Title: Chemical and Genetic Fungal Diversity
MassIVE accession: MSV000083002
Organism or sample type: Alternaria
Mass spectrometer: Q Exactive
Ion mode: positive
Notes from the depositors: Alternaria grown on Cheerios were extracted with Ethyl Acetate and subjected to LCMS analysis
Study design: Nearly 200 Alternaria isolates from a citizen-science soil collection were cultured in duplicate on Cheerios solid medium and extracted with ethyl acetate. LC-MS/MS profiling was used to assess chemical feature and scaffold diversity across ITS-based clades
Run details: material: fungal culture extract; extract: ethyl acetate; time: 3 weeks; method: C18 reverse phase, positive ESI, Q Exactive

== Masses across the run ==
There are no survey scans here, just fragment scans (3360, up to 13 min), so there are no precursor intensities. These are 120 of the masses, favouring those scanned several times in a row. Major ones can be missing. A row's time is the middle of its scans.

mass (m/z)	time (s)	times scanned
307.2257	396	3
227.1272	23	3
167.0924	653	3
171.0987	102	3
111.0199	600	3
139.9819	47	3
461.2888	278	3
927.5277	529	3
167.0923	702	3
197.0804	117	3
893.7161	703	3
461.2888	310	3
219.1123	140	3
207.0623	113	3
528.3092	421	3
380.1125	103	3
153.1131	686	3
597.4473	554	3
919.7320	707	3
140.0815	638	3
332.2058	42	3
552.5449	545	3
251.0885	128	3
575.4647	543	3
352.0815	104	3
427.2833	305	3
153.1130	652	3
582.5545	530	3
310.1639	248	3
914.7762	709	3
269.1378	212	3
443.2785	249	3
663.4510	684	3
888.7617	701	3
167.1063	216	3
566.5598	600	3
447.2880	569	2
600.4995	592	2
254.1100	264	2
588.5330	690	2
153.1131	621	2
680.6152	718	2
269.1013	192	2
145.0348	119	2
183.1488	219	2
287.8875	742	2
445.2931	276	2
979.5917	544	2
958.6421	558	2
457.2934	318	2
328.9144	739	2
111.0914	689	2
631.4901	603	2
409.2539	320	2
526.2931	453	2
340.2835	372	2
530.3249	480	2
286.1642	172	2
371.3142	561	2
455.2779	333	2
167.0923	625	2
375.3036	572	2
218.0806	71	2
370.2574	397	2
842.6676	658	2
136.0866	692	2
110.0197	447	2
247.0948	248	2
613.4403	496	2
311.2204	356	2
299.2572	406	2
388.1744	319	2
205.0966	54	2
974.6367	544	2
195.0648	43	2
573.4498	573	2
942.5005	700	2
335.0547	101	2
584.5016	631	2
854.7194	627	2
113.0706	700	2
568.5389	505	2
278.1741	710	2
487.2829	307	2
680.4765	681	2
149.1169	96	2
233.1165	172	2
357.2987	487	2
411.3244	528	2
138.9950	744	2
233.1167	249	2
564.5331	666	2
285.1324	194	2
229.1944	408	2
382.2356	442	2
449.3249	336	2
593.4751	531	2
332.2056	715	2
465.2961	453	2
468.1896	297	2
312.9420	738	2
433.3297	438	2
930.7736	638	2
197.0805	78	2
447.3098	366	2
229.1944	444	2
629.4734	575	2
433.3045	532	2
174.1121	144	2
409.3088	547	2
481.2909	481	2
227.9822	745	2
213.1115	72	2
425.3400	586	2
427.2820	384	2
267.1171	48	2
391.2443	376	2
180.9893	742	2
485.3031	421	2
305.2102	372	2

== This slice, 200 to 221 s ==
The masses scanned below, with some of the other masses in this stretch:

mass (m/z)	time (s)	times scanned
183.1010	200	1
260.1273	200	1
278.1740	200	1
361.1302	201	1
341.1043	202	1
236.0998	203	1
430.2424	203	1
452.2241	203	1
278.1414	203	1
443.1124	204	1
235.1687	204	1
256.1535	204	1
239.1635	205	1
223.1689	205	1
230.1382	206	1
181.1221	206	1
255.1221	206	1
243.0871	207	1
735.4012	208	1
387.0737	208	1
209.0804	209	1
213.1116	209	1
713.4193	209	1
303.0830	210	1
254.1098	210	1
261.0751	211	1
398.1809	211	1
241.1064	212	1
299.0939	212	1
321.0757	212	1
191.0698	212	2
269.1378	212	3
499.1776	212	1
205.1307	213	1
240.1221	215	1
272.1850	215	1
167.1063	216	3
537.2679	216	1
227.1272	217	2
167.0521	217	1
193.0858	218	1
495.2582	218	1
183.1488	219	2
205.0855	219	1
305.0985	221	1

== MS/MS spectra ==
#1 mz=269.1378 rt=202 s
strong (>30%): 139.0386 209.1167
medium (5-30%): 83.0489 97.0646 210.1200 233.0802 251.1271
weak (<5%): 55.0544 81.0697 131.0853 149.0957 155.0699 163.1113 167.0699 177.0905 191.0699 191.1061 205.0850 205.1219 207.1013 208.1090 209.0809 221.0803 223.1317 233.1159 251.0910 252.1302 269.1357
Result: The ion is C14H21O5+.
Annotated peaks: 269.1357 = precursor | 251.1271 = C14H19O4+ (loss of H2O) | 209.1167 = C12H17O3+ (loss of C2H4O2) | 139.0386 = C7H7O3+ | 97.0646 = C6H9O+ | 83.0489 = C5H7O+

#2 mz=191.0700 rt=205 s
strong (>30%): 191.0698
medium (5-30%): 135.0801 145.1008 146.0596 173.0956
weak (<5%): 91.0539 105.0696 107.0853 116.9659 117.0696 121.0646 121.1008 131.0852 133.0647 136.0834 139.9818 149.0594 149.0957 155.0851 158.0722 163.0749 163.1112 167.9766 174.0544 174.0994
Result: Best ion formula, uncertain: C11H11O3+. This scan alone may not settle the call.

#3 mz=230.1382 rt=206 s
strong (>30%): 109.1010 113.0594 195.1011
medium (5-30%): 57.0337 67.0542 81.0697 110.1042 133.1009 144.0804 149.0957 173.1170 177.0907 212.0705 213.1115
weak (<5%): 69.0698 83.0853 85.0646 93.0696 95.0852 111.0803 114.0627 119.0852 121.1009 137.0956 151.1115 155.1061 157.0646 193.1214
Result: The ion is C11H20NO4+.
Annotated peaks: 213.1115 = C11H17O4+ (loss of NH3) | 195.1011 = C11H15O3+ (loss of H2O + NH3) | 177.0907 = C11H13O2+ (loss of 2 H2O + NH3) | 173.1170 = C9H17O3+ (loss of C2H3NO) | 155.1061 = C9H15O2+ (loss of C2H5NO2) | 151.1115 = C10H15O+ (loss of CH5NO3) | 149.0957 = C10H13O+ | 133.1009 = C10H13+ | 119.0852 = C9H11+ | 113.0594 = C6H9O2+ | 109.1010 = C8H13+ | 95.0852 = C7H11+ | 93.0696 = C7H9+ | 81.0697 = C6H9+ | 69.0698 = C5H9+ | 67.0542 = C5H7+ | 57.0337 = C3H5O+

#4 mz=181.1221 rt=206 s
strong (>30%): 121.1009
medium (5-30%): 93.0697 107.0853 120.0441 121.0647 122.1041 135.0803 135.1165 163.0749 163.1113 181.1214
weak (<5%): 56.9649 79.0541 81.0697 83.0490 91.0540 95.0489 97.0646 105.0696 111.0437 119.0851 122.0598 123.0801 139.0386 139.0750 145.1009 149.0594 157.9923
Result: Likely formula C11H16O2 ([M+H]+, ion C11H17O2+).
Annotated peaks: 181.1214 = precursor | 163.1113 = C11H15O+ (loss of H2O) | 139.0750 = C8H11O2+ (loss of C3H6) | 135.1165 = C10H15+ (loss of CH2O2) | 135.0803 = C9H11O+ (loss of C2H6O) | 121.0647 = C8H9O+ (loss of C3H8O) | 107.0853 = C8H11+ (loss of C3H6O2) | 93.0697 = C7H9+ (loss of C4H8O2)

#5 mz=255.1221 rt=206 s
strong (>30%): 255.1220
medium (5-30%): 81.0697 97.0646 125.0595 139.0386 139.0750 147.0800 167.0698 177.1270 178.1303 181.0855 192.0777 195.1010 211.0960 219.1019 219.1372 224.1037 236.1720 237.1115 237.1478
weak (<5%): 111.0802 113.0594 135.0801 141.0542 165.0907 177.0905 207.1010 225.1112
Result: Best ion formula, uncertain: C13H19O5+.
Annotated peaks: 255.1220 = precursor | 237.1115 = C13H17O4+ (loss of H2O) | 225.1112 = C12H17O4+ (loss of CH2O) | 224.1037 = C12H16O4+• | 219.1019 = C13H15O3+ (loss of 2 H2O) | 211.0960 = C11H15O4+ (loss of C2H4O) | 207.1010 = C12H15O3+ (loss of CH4O2) | 195.1010 = C11H15O3+ (loss of C2H4O2) | 192.0777 = C11H12O3+• | 181.0855 = C10H13O3+ (loss of C3H6O2) | 177.1270 = C12H17O+ (loss of CH2O4) | 177.0905 = C11H13O2+ (loss of C2H6O3) | 167.0698 = C9H11O3+ (loss of C4H8O2) | 165.0907 = C10H13O2+ (loss of C3H6O3) | 147.0800 = C10H11O+ | 141.0542 = C7H9O3+ | 139.0750 = C8H11O2+ | 139.0386 = C7H7O3+ | 135.0801 = C9H11O+ | 125.0595 = C7H9O2+ | 113.0594 = C6H9O2+ | 111.0802 = C7H11O+ | 97.0646 = C6H9O+ | 81.0697 = C6H9+

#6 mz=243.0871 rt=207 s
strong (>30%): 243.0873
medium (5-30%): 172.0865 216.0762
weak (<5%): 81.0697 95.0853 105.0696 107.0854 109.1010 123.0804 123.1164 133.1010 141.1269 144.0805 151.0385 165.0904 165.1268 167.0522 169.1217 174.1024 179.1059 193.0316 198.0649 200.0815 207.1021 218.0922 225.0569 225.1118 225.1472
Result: [M+H]+ of C12H10N4O2; best candidate, uncertain: lumichrome, Cc1cc2nc3[nH]c(=O)[nH]c(=O)c3nc2cc1C. Likely class: Pteridines and derivatives.
Annotated peaks: 243.0873 = precursor | 216.0762 = C11H10N3O2+ (loss of HCN) | 200.0815 = C11H10N3O+ (loss of HNCO) | 198.0649 = C11H8N3O+ (loss of CH3NO) | 172.0865 = C10H10N3+ (loss of C2HNO2) | 144.0805 = C10H10N+ (loss of C2HN3O2) | 105.0696 = C8H9+
Chance of each structure for C12H10N4O2 [M+H]+: lumichrome, Cc1cc2nc3[nH]c(=O)[nH]c(=O)c3nc2cc1C: 0.58 | 7,9-dimethyl-1H-benzo[g]pteridine-2,4-dione, Cc1cc(C)c2nc3[nH]c(=O)[nH]c(=O)c3nc2c1: 0.05 | none of these: 0.37

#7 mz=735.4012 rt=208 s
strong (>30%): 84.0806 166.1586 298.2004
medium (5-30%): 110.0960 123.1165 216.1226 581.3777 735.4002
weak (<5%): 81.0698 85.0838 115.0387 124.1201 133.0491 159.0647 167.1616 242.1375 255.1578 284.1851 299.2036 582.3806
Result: Small ions: 166.1586 C11H20N+, 123.1165 C9H15+, 110.0960 C7H12N+, 84.0806 C5H10N+. Often a marker: 84.0806 (lysine or pipecolate immonium); isomers are possible. No confident formula. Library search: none.

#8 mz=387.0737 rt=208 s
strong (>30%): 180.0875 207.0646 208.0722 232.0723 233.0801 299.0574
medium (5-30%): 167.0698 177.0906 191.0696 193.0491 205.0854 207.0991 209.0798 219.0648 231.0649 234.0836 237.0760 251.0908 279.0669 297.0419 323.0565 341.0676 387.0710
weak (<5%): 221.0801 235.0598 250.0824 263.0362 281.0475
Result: Likely metal adduct ion.

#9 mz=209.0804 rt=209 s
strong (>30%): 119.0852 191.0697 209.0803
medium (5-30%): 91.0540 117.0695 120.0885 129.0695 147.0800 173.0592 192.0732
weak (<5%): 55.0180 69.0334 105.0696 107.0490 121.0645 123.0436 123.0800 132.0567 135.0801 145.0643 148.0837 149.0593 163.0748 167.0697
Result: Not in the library, but it fragments like 5-Methylmellein (Cc1ccc(O)c2c1CC(C)OC2=O) offset by +15.9949 = +O. 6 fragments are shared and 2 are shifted. That gives C11H12O4 ([M+H]+). The link is tentative.
Annotated peaks: 209.0803 = precursor | 191.0697 = C11H11O3+ (loss of H2O) | 163.0748 = C10H11O2+ (loss of CH2O2) | 147.0800 = C10H11O+ (loss of CH2O3) | 145.0643 = C10H9O+ (loss of CH2O2 + H2O) | 135.0801 = C9H11O+ (loss of C2H2O3) | 129.0695 = C10H9+ (loss of CH4O4) | 123.0800 = C8H11O+ (loss of C3H2O3) | 123.0436 = C7H7O2+ (loss of C4H6O2) | 119.0852 = C9H11+ (loss of C2H2O4) | 117.0695 = C9H9+ (loss of C2H4O4) | 107.0490 = C7H7O+ | 91.0540 = C7H7+

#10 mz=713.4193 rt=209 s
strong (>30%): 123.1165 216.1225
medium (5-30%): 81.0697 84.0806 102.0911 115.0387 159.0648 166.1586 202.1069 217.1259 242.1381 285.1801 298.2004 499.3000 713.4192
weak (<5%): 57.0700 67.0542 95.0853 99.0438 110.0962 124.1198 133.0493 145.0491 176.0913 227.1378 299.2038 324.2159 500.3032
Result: Best ion formula, uncertain: C36H61N2O12+.
Annotated peaks: 713.4192 = precursor | 499.3000 = C25H43N2O8+ | 298.2004 = C16H28NO4+ | 285.1801 = C14H25N2O4+ | 242.1381 = C12H20NO4+ | 216.1225 = C10H18NO4+ | 202.1069 = C9H16NO4+ | 166.1586 = C11H20N+ | 159.0648 = C7H11O4+ | 123.1165 = C9H15+ | 115.0387 = C5H7O3+ | 102.0911 = C5H12NO+ | 84.0806 = C5H10N+ | 81.0697 = C6H9+

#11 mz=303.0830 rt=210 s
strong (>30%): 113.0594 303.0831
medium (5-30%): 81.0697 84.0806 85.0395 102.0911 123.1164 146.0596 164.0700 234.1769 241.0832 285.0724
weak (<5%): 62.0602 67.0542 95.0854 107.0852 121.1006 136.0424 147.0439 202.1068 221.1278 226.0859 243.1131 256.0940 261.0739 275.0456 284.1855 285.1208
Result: Losses from the precursor: H2O to 285.0724. Small ions: 113.0594 C6H9O2+, 107.0852 C8H11+, 102.0911 C5H12NO+, 95.0854 C7H11+, 85.0395 C3H5N2O+, 84.0806 C5H10N+, 81.0697 C6H9+, 67.0542 C5H7+. Often a marker: 84.0806 (lysine or pipecolate immonium); isomers are possible. No confident formula. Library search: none.

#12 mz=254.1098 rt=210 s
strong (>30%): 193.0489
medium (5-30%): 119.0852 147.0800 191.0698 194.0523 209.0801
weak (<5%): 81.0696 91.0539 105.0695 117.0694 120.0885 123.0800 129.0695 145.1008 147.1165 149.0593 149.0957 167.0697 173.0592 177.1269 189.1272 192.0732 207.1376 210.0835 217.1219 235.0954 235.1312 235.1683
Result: Best ion formula, uncertain: C13H17O5+. What was isolated is the M+1 isotope of that ion.

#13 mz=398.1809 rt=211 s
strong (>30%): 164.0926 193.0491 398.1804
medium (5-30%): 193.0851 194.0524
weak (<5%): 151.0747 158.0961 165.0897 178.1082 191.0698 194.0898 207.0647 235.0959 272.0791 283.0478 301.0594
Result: Ranked ion formulas (unconfirmed): C20H24N5O4+, score 0.67. The first would be C20H23N5O4 as [M+H]+. Assuming C20H24N5O4+: fragment formulas: 193.0851 C11H13O3+, 193.0491 C10H9O4+, 164.0926 C7H10N5+. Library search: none.

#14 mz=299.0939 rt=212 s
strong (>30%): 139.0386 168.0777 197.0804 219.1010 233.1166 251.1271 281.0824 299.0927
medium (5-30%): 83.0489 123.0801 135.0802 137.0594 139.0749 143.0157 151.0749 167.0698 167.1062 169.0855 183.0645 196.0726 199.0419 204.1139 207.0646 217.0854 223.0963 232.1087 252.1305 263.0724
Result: Likely formula C14H18O5S ([M+H]+, ion C14H19O5S+).
Annotated peaks: 299.0927 = precursor | 281.0824 = C14H17O4S+ (loss of H2O) | 263.0724 = C14H15O3S+ (loss of 2 H2O) | 251.1271 = C14H19O4+ (loss of OS) | 233.1166 = C14H17O3+ (loss of H2O2S) | 232.1087 = C14H16O3+• | 223.0963 = C12H15O4+ (loss of C2H4OS) | 219.1010 = C13H15O3+ (loss of CH4O2S) | 217.0854 = C13H13O3+ | 207.0646 = C11H11O4+ (loss of C3H8OS) | 204.1139 = C13H16O2+• | 199.0419 = C9H11O3S+ | 197.0804 = C10H13O4+ | 196.0726 = C10H12O4+• | 183.0645 = C9H11O4+ | 169.0855 = C9H13O3+ | 168.0777 = C9H12O3+• | 167.1062 = C10H15O2+ | 167.0698 = C9H11O3+ | 151.0749 = C9H11O2+ | 143.0157 = C6H7O2S+ | 139.0749 = C8H11O2+ | 139.0386 = C7H7O3+ | 137.0594 = C8H9O2+ | 135.0802 = C9H11O+ | 123.0801 = C8H11O+ | 83.0489 = C5H7O+

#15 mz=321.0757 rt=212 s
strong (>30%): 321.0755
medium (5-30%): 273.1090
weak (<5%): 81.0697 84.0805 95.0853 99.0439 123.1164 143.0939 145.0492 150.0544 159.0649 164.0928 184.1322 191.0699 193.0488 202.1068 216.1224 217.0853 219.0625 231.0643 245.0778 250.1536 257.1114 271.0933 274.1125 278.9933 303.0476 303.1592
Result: Appears at about the same time as scan 14, and together they fit one molecule, C14H18O5S, as [M+H]+ there and [M+Na]+ here. The ion is then C14H18NaO5S+.
Annotated peaks: 321.0755 = precursor | 273.1090 = C14H18NaO4+ (loss of OS) | 271.0933 = C14H16NaO4+ (loss of H2OS) | 245.0778 = C12H14NaO4+ (loss of C2H4OS) | 231.0643 = C13H11O4+ | 217.0853 = C13H13O3+ | 123.1164 = C9H15+ | 81.0697 = C6H9+

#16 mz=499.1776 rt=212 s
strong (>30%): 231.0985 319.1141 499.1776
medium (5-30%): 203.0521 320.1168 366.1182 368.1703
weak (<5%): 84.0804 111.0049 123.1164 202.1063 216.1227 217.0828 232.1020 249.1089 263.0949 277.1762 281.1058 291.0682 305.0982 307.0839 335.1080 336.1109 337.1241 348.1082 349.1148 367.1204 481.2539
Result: Likely formula C21H32O12 ([M+Na]+, ion C21H32NaO12+).
Annotated peaks: 499.1776 = precursor | 319.1141 = C15H20NaO6+ | 249.1089 = C12H18NaO4+ | 231.0985 = C12H16NaO3+ | 203.0521 = C6H12NaO6+

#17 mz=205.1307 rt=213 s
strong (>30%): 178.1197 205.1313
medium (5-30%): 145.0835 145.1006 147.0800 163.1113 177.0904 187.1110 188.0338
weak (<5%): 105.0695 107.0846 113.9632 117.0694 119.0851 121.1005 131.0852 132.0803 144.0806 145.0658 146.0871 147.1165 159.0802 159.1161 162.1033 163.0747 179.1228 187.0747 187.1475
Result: Best ion formula, uncertain: C10H18N2NaO+. This scan alone may not settle the call.
Annotated peaks: 205.1313 = precursor | 178.1197 = C9H17NNaO+ (loss of HCN) | 132.0803 = C9H10N+ | 131.0852 = C10H11+ | 119.0851 = C9H11+ | 105.0695 = C8H9+

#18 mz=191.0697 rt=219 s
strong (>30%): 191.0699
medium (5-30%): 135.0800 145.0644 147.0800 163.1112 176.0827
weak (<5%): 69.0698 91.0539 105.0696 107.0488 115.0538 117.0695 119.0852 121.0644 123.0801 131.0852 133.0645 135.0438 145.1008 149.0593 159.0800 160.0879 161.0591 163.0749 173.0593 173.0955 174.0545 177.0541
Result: The ion is C11H11O3+.
Annotated peaks: 191.0699 = precursor | 177.0541 = C10H9O3+ (loss of CH2) | 173.0593 = C11H9O2+ (loss of H2O) | 163.0749 = C10H11O2+ (loss of CO) | 161.0591 = C10H9O2+ (loss of CH2O) | 149.0593 = C9H9O2+ (loss of C2H2O) | 147.0800 = C10H11O+ (loss of CO2) | 145.0644 = C10H9O+ (loss of CH2O2) | 135.0800 = C9H11O+ (loss of C2O2) | 135.0438 = C8H7O2+ (loss of C3H4O) | 133.0645 = C9H9O+ (loss of C2H2O2) | 121.0644 = C8H9O+ (loss of C3H2O2) | 119.0852 = C9H11+ (loss of C2O3) | 117.0695 = C9H9+ (loss of C2H2O3) | 115.0538 = C9H7+ (loss of C2H4O3) | 107.0488 = C7H7O+ (loss of C4H4O2) | 105.0696 = C8H9+ (loss of C3H2O3) | 91.0539 = C7H7+

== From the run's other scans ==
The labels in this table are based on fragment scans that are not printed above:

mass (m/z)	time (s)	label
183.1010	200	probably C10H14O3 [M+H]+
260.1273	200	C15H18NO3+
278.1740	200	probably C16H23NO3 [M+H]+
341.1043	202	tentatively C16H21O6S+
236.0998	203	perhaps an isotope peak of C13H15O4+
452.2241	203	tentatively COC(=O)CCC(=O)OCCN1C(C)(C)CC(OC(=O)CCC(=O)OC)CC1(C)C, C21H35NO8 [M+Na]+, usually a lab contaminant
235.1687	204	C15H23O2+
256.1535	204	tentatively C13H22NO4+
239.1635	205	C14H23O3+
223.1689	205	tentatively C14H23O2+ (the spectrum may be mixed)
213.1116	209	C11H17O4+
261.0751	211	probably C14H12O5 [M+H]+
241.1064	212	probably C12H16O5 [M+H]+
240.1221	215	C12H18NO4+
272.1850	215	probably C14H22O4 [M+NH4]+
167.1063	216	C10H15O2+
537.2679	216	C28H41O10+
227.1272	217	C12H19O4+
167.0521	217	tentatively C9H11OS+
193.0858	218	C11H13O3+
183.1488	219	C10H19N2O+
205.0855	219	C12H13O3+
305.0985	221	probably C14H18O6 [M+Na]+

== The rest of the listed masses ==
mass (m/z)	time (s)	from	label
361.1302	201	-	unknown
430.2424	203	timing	probably [M+H]+ of the molecule that gives 452.2241 (C21H35NO8), usually a lab contaminant
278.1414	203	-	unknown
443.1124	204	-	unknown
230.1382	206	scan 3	C11H20NO4+
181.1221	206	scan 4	probably C11H16O2 [M+H]+
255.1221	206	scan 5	tentatively C13H19O5+
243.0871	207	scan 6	tentatively lumichrome, C12H10N4O2 [M+H]+
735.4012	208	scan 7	unknown
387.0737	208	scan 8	probably a metal adduct ion
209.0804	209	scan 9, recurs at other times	probably C11H12O4 [M+H]+ (perhaps background, or a peak's tail)
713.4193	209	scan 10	tentatively C36H61N2O12+
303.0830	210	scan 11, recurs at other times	unknown (perhaps background, or a peak's tail)
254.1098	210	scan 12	perhaps an isotope peak of C13H17O5+
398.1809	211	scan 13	unknown
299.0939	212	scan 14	probably C14H18O5S [M+H]+
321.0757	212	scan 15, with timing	probably [M+Na]+ of the molecule that gives 299.0939 (C14H18O5S)
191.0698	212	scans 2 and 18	tentatively C11H11O3+
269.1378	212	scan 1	C14H21O5+
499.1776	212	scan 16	probably C21H32O12 [M+Na]+
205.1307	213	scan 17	tentatively C10H18N2NaO+
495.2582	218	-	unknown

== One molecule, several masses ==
- At 203 s, 2 masses probably come from one molecule, tentatively COC(=O)CCC(=O)OCCN1C(C)(C)CC(OC(=O)CCC(=O)OC)CC1(C)C (C21H35NO8), usually a lab contaminant: 452.2241 [M+Na]+ and 430.2424 [M+H]+.
- At 212 s, 2 masses probably come from one molecule, C14H18O5S: 299.0939 [M+H]+ and 321.0757 [M+Na]+.